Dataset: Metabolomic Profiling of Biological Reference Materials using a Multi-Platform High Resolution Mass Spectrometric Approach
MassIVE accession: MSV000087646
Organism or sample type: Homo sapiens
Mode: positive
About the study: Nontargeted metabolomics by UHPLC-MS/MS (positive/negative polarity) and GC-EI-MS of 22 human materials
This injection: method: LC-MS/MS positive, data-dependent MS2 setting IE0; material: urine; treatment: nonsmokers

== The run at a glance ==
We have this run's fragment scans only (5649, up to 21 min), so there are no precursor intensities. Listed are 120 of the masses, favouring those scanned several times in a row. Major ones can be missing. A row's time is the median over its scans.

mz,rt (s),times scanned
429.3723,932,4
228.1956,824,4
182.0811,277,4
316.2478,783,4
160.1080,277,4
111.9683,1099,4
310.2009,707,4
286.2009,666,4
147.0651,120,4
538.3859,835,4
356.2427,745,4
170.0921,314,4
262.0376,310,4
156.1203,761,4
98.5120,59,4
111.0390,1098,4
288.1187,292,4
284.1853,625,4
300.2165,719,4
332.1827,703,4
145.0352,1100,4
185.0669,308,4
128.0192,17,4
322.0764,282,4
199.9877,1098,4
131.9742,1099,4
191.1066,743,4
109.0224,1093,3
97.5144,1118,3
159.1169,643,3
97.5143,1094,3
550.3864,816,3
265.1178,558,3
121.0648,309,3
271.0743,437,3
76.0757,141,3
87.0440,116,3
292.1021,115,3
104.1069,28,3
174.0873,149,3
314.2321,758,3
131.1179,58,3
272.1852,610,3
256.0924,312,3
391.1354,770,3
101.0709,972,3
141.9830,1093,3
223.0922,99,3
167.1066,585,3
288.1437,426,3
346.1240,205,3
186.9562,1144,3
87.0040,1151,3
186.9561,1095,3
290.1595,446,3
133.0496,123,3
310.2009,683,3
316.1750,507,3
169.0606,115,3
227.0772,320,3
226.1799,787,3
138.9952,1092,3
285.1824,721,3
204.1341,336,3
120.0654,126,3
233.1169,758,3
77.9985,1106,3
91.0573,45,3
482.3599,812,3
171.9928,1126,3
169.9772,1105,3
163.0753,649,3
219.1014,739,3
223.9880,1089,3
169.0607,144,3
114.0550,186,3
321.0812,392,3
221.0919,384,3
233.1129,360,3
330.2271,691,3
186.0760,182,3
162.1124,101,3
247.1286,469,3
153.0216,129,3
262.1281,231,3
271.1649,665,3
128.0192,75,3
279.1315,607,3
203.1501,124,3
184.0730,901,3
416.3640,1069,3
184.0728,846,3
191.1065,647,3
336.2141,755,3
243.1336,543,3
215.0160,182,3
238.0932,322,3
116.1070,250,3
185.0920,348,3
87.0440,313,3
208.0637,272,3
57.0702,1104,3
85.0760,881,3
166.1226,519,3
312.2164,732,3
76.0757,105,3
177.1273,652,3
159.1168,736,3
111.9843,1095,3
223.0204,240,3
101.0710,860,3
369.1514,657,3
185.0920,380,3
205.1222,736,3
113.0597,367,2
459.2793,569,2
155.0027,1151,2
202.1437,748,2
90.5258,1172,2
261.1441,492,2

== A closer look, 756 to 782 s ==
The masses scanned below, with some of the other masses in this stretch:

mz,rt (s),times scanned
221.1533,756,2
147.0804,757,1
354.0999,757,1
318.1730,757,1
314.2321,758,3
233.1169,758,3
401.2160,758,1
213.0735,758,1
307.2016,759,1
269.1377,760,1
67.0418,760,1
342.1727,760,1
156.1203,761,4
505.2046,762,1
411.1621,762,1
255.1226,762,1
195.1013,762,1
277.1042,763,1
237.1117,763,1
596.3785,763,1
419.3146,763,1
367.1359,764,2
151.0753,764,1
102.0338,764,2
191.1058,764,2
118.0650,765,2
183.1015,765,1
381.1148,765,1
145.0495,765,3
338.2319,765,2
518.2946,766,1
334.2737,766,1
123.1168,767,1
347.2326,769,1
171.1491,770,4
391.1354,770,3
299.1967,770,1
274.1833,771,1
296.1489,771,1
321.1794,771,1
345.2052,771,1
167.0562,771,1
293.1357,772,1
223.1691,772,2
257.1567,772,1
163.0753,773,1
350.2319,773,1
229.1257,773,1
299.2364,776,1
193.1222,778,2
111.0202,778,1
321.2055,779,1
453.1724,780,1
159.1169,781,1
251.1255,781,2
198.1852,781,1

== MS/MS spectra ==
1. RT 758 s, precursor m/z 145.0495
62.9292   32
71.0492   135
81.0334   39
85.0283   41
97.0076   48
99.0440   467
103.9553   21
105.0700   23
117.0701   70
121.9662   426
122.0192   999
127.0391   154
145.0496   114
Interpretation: Composition C6H9O4+; not identified further. Some main peaks are unassigned, so the spectrum may be mixed.

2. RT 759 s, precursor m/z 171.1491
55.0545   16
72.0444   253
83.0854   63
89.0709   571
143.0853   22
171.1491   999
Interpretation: Ion C9H19N2O+, likely [M+H]+ of C9H18N2O; structure open. (p = 0.90).
Candidates for C9H18N2O [M+H]+, with the chance of each:
3-Cyclohexyl-1,1-dimethylurea, CN(C)C(=O)NC1CCCCC1 28%
other 72%
Annotated peaks:
72.0444 = C3H6NO+ (loss of C6H13N)
83.0854 = C6H11+ (loss of C3H8N2O)
89.0709 = C3H9N2O+ (loss of C6H10)
171.1491 = C9H19N2O+ precursor

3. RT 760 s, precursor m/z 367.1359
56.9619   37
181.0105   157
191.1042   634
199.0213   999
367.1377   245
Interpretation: Ion C16H24NaO8+, likely [M+Na]+ of C16H24O8; structure open. (p = 0.99).
Annotated peaks:
181.0105 = C6H6NaO5+ (loss of C10H18O3)
191.1042 = C10H16NaO2+ (loss of C6H8O6)
199.0213 = C6H8NaO6+ (loss of C10H16O2)
367.1377 = C16H24NaO8+ precursor

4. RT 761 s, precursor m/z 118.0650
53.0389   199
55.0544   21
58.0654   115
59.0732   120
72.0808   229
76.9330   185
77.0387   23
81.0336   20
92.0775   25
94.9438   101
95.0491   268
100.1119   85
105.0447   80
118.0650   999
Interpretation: Composition C8H8N+; not identified further.

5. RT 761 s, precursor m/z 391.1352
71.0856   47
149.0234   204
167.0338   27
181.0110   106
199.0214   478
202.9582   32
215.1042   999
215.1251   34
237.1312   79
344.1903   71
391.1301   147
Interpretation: Ion C18H24NaO8+, likely [M+Na]+ of C18H24O8; structure open. (p = 0.83).
Annotated peaks:
71.0856 = C5H11+
149.0234 = C8H5O3+
181.0110 = C6H6NaO5+
199.0214 = C6H8NaO6+ (loss of C12H16O2)
215.1042 = C12H16NaO2+ (loss of C6H8O6)

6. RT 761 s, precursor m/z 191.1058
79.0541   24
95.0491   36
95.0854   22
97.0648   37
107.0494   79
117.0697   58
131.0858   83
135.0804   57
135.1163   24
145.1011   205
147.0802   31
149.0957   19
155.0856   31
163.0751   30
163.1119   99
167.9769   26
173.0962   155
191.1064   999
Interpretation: Composition C12H15O2+; not identified further. (p = 1.00).
Annotated peaks:
79.0541 = C6H7+ (loss of C6H8O2)
95.0491 = C6H7O+ (loss of C6H8O)
95.0854 = C7H11+ (loss of C5H4O2)
97.0648 = C6H9O+ (loss of C6H6O)
107.0494 = C7H7O+ (loss of C5H8O)
117.0697 = C9H9+ (loss of C3H6O2)
131.0858 = C10H11+ (loss of C2H4O2)
135.0804 = C9H11O+ (loss of C3H4O)
135.1163 = C10H15+ (loss of C2O2)
145.1011 = C11H13+ (loss of CH2O2)
147.0802 = C10H11O+ (loss of C2H4O)
149.0957 = C10H13O+ (loss of C2H2O)
155.0856 = C12H11+ (loss of 2 H2O)
163.0751 = C10H11O2+ (loss of C2H4)
163.1119 = C11H15O+ (loss of CO)
173.0962 = C12H13O+ (loss of H2O)
191.1064 = C12H15O2+ precursor

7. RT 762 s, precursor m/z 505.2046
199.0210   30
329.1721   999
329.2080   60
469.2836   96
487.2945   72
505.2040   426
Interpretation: Ion formula probably C24H34NaO10+. (p = 0.83).
Annotated peaks:
329.1721 = C18H26NaO4+ (loss of C6H8O6)
329.2080 = C19H30NaO3+ (loss of C5H4O7)
505.2040 = C24H34NaO10+ precursor

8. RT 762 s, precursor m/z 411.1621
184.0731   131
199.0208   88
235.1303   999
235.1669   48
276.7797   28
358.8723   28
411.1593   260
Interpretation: Ion C18H28NaO9+, likely [M+Na]+ of C18H28O9; structure open. (p = 0.98).
Annotated peaks:
199.0208 = C6H8NaO6+
235.1303 = C12H20NaO3+ (loss of C6H8O6)
235.1669 = C13H24NaO2+ (loss of C5H4O7)
411.1593 = C18H28NaO9+ precursor

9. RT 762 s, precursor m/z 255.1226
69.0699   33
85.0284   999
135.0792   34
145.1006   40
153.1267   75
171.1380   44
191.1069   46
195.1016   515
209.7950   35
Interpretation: Ion formula probably C13H19O5+. (p = 0.66).
Annotated peaks:
85.0284 = C4H5O2+ (loss of C9H14O3)
145.1006 = C11H13+ (loss of C2H6O5)
153.1267 = C10H17O+ (loss of C3H2O4)
171.1380 = C10H19O2+ (loss of C3O3)
191.1069 = C12H15O2+ (loss of CH2O2 + H2O)
195.1016 = C11H15O3+ (loss of C2H4O2)

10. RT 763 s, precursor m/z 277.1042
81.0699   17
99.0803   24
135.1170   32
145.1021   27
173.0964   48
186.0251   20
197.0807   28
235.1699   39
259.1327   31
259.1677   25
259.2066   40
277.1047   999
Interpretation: Ion formula probably C13H18NaO5+. This ion alone may not settle the call. (p = 0.87).
Annotated peaks:
81.0699 = C6H9+ (loss of C7H9NaO5)
99.0803 = C6H11O+ (loss of C7H7NaO4)
135.1170 = C10H15+ (loss of C3H3NaO5)
145.1021 = C11H13+ (loss of C2H5NaO5)
173.0964 = C12H13O+
197.0807 = C10H13O4+ (loss of C3H5NaO)
277.1047 = C13H18NaO5+ precursor

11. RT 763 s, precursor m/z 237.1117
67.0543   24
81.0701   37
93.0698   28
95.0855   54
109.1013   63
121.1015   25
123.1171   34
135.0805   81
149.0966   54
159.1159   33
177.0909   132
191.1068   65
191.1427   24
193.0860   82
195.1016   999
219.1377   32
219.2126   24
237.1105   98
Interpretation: Composition C13H17O4+; not identified further. (p = 0.99).
Annotated peaks:
95.0855 = C7H11+ (loss of C6H6O4)
109.1013 = C8H13+ (loss of C5H4O4)
135.0805 = C9H11O+ (loss of C4H6O3)
149.0966 = C10H13O+ (loss of C3H4O3)
177.0909 = C11H13O2+ (loss of C2H4O2)
191.1068 = C12H15O2+ (loss of CH2O2)
193.0860 = C11H13O3+ (loss of C2H4O)
195.1016 = C11H15O3+ (loss of C2H2O)
237.1105 = C13H17O4+ precursor

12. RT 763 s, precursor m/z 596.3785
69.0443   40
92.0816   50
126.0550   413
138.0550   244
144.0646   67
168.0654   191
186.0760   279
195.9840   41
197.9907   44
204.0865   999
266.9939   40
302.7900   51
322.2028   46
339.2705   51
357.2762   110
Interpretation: Tentatively CC(=O)NC1C(OC2CC3C4CCC(C(C)CCC(=O)O)C4(C)CCC3C3(C)CCC(O)CC23)OC(CO)C(O)C1O or a related isomer (C32H53NO9, [M+H]+). (p = 0.52).
Candidates for C32H53NO9 [M+H]+, with the chance of each:
CC(=O)NC1C(OC2CC3C4CCC(C(C)CCC(=O)O)C4(C)CCC3C3(C)CCC(O)CC23)OC(CO)C(O)C1O 8%
CC(=O)NC1C(OC2CCC3(C)C(C2)CC(O)C2C3CCC3(C)C(C(C)CCC(=O)O)CCC23)OC(CO)C(O)C1O 8%
CC(=O)NC1C(OC2CC3CC(O)CCC3(C)C3CCC4(C)C(C(C)CCC(=O)O)CCC4C23)OC(CO)C(O)C1O 5%
CC(=O)NC1C(OC2CCC3(C)C(CCC4C3CC(O)C3(C)C(C(C)CCC(=O)O)CCC43)C2)OC(CO)C(O)C1O 5%
CC(=O)NC1C(OC2CCC3(C)C(C2)C(O)CC2C4CCC(C(C)CCC(=O)O)C4(C)CCC23)OC(CO)C(O)C1O 4%
other 70%
Annotated peaks:
126.0550 = C6H8NO2+
138.0550 = C7H8NO2+
144.0646 = C6H10NO3+
168.0654 = C8H10NO3+
186.0760 = C8H12NO4+
204.0865 = C8H14NO5+

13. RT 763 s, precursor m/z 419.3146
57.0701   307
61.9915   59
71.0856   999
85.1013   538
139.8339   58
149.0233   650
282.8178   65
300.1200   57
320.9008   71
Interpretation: Ion C26H43O4+, likely [M+H]+ of C26H42O4; structure open. (p = 0.96).
Annotated peaks:
57.0701 = C4H9+
71.0856 = C5H11+
85.1013 = C6H13+
149.0233 = C8H5O3+

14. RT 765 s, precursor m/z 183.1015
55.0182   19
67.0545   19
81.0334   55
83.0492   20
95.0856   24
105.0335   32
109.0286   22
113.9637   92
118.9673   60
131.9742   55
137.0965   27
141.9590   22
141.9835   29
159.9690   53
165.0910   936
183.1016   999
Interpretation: Ion C10H15O3+, likely [M+H]+ of C10H14O3; structure open. (p = 0.97).
Annotated peaks:
81.0334 = C5H5O+ (loss of C5H10O2)
165.0910 = C10H13O2+ (loss of H2O)
183.1016 = C10H15O3+ precursor

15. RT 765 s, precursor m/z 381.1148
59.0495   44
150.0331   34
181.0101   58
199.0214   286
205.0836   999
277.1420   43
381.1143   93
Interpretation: Ion C16H22NaO9+, likely [M+Na]+ of C16H22O9; structure open. (p = 0.78).
Annotated peaks:
59.0495 = C3H7O+
181.0101 = C6H6NaO5+
199.0214 = C6H8NaO6+ (loss of C10H14O3)
205.0836 = C10H14NaO3+ (loss of C6H8O6)
381.1143 = C16H22NaO9+ precursor

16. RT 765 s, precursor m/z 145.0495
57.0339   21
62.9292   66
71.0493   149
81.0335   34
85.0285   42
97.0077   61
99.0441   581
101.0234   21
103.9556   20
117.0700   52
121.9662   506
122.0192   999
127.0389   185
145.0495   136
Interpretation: Composition C6H9O4+; not identified further. Possibly formed in the source. Some main peaks are unassigned, so the spectrum may be mixed.

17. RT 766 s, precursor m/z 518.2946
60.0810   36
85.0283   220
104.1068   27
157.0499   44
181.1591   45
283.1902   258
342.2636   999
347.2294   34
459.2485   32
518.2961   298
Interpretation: Neutral losses: C6H8O6 to 342.2636. Ranked ion formulas (unconfirmed): C25H44NO10+, score 0.50. If C25H44NO10+: peaks explained: 342.2636 C19H36NO4+, 283.1902 C16H27O4+, 181.1591 C12H21O+, 157.0499 C7H9O4+, 85.0283 C4H5O2+. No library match.

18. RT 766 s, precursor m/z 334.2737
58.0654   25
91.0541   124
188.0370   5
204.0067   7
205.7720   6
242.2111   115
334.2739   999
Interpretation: Ion C21H36NO2+, likely [M]+ of C21H36NO2; structure open. (p = 0.98).
Candidates for C21H36NO2 [M]+, with the chance of each:
C[N+](C)(CCCCCCCCCCCC(=O)O)Cc1ccccc1 (in silico) 20%
other 80%
Annotated peaks:
58.0654 = C3H8N+
91.0541 = C7H7+
242.2111 = C14H28NO2+ (loss of C7H8)
334.2739 = C21H36NO2+ precursor

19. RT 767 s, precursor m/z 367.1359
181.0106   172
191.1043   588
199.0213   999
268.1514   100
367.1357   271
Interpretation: Ion C16H24NaO8+, likely [M+Na]+ of C16H24O8; structure open. (p = 0.99). Likely class: Organooxygen compounds.
Annotated peaks:
181.0106 = C6H6NaO5+ (loss of C10H18O3)
191.1043 = C10H16NaO2+ (loss of C6H8O6)
199.0213 = C6H8NaO6+ (loss of C10H16O2)
367.1357 = C16H24NaO8+ precursor

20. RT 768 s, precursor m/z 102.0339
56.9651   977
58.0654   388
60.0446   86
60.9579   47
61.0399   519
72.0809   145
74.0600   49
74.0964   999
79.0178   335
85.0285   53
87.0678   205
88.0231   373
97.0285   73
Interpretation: No confident formula. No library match.

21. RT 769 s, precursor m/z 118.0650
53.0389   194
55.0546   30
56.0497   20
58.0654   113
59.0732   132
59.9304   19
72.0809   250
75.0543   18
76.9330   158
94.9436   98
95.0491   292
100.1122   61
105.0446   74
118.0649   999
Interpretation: Composition C8H8N+; not identified further.

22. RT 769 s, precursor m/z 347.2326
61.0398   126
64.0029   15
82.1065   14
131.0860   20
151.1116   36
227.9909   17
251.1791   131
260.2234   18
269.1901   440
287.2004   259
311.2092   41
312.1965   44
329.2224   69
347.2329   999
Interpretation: Ion C20H31N2O3+, likely [M+H]+ of C20H30N2O3; structure open. (p = 0.93). Likely class: Steroids and steroid derivatives.
Candidates for C20H30N2O3 [M+H]+, with the chance of each:
CC12CC(O)C3C(CCC4=CC(NC(N)=O)CCC43C)C1CCC2=O 15%
other 85%
Annotated peaks:
131.0860 = C10H11+
151.1116 = C10H15O+ (loss of C10H16N2O2)
251.1791 = C19H23+
269.1901 = C19H25O+ (loss of CH6N2O2)
287.2004 = C19H27O2+ (loss of CH4N2O)
312.1965 = C20H26NO2+ (loss of H2O + NH3)
329.2224 = C20H29N2O2+ (loss of H2O)
347.2329 = C20H31N2O3+ precursor

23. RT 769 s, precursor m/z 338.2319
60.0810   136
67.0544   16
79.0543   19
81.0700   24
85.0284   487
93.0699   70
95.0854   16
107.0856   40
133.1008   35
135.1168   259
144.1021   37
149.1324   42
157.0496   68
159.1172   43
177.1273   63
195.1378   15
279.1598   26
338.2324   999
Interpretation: [M+H]+ of CAR 12:3, C19H31NO4 (rule-based lipid annotation). Double-bond position and branching are not determined.
Annotated peaks:
60.0810 = C3H10N+
81.0700 = C6H9+
85.0284 = C4H5O2+
93.0699 = C7H9+
107.0856 = C8H11+
133.1008 = C10H13+
135.1168 = C10H15+
144.1021 = C7H14NO2+ (loss of C12H18O2)
149.1324 = C11H17+ (loss of C8H15NO4)
157.0496 = C7H9O4+ (loss of C12H23N)
159.1172 = C12H15+ (loss of C7H17NO4)
177.1273 = C12H17O+ (loss of C7H15NO3)
279.1598 = C16H23O4+ (loss of C3H9N)
338.2324 = C19H32NO4+ precursor

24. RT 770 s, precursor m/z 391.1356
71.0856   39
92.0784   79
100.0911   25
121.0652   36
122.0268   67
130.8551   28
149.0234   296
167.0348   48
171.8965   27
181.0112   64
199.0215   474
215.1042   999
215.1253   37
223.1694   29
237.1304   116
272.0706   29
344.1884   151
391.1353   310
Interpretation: Ion C18H24NaO8+, likely [M+Na]+ of C18H24O8; structure open. (p = 0.82).
Annotated peaks:
149.0234 = C8H5O3+
167.0348 = C8H7O4+
181.0112 = C6H6NaO5+
199.0215 = C6H8NaO6+ (loss of C12H16O2)
215.1042 = C12H16NaO2+ (loss of C6H8O6)
391.1353 = C18H24NaO8+ precursor

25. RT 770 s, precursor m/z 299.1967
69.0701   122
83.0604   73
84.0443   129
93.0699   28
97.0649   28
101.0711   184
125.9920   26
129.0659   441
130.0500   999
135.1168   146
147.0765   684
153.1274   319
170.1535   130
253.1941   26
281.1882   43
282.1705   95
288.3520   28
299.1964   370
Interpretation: Composition C15H27N2O4+; not identified further. (p = 1.00). Likely class: Carboxylic acids and derivatives.
Annotated peaks:
69.0701 = C5H9+
83.0604 = C4H7N2+
84.0443 = C4H6NO+
101.0711 = C4H9N2O+ (loss of C11H18O3)
129.0659 = C5H9N2O2+ (loss of C10H18O2)
130.0500 = C5H8NO3+ (loss of C10H19NO)
135.1168 = C10H15+ (loss of C5H12N2O4)
147.0765 = C5H11N2O3+ (loss of C10H16O)
153.1274 = C10H17O+ (loss of C5H10N2O3)
170.1535 = C10H20NO+ (loss of C5H7NO3)
282.1705 = C15H24NO4+ (loss of NH3)
299.1964 = C15H27N2O4+ precursor

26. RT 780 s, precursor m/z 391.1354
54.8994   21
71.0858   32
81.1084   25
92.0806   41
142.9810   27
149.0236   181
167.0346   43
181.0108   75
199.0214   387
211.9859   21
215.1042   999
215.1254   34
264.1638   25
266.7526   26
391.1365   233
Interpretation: Ion C18H24NaO8+, likely [M+Na]+ of C18H24O8; structure open. (p = 0.83).
Annotated peaks:
149.0236 = C8H5O3+
167.0346 = C8H7O4+
181.0108 = C6H6NaO5+
199.0214 = C6H8NaO6+ (loss of C12H16O2)
215.1042 = C12H16NaO2+ (loss of C6H8O6)
391.1365 = C18H24NaO8+ precursor

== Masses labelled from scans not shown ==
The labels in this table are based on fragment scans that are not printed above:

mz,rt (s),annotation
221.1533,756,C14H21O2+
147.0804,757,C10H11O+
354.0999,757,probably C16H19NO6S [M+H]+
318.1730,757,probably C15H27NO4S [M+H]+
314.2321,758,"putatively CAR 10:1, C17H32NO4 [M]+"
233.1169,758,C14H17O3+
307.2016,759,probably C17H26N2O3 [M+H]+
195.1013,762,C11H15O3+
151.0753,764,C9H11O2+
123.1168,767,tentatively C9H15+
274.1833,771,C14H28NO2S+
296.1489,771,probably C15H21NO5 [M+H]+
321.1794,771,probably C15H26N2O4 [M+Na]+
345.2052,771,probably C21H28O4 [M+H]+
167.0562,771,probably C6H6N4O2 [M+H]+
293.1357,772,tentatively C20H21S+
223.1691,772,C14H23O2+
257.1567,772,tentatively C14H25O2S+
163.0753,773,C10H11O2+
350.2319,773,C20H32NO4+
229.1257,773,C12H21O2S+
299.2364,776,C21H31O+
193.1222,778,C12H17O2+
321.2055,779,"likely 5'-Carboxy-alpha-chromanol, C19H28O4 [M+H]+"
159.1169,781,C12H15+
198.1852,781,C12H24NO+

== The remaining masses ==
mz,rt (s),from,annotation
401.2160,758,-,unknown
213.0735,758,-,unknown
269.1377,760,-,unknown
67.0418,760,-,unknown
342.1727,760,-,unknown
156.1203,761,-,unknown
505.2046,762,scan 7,tentatively C24H34NaO10+
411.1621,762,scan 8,probably C18H28O9 [M+Na]+
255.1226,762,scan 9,tentatively C13H19O5+
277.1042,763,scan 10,tentatively C13H18NaO5+
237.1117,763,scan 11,C13H17O4+
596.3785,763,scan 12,"tentatively CC(=O)NC1C(OC2CC3C4CCC(C(C)CCC(=O)O)C4(C)CCC3C3(C)CCC(O)CC23)OC(CO)C(O)C1O or an isomer, C32H53NO9 [M+H]+"
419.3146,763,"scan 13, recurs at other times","probably C26H42O4 [M+H]+ (perhaps background, or a peak's tail)"
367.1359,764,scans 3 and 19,probably C16H24O8 [M+Na]+
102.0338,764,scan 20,unknown
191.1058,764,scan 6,C12H15O2+
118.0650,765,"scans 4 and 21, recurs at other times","probably C8H8N+ (perhaps background, or a peak's tail)"
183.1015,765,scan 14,probably C10H14O3 [M+H]+
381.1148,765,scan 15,probably C16H22O9 [M+Na]+
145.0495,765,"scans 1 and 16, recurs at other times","probably C6H9O4+ (the spectrum may be mixed) (perhaps background, or a peak's tail)"
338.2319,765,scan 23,"CAR 12:3, C19H31NO4 [M+H]+"
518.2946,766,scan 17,unknown
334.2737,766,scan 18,probably C21H36NO2 [M]+
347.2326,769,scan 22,probably C20H30N2O3 [M+H]+
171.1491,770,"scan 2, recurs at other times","probably C9H18N2O [M+H]+ (perhaps background, or a peak's tail)"
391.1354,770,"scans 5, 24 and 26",probably C18H24O8 [M+Na]+
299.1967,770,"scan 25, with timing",probably [M+H]+ of the molecule that gives 321.1794 (C15H26N2O4)
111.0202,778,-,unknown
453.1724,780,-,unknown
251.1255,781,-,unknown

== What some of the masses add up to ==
- At 771 s, 2 masses probably come from one molecule, C15H26N2O4: 321.1794 [M+Na]+ and 299.1967 [M+H]+.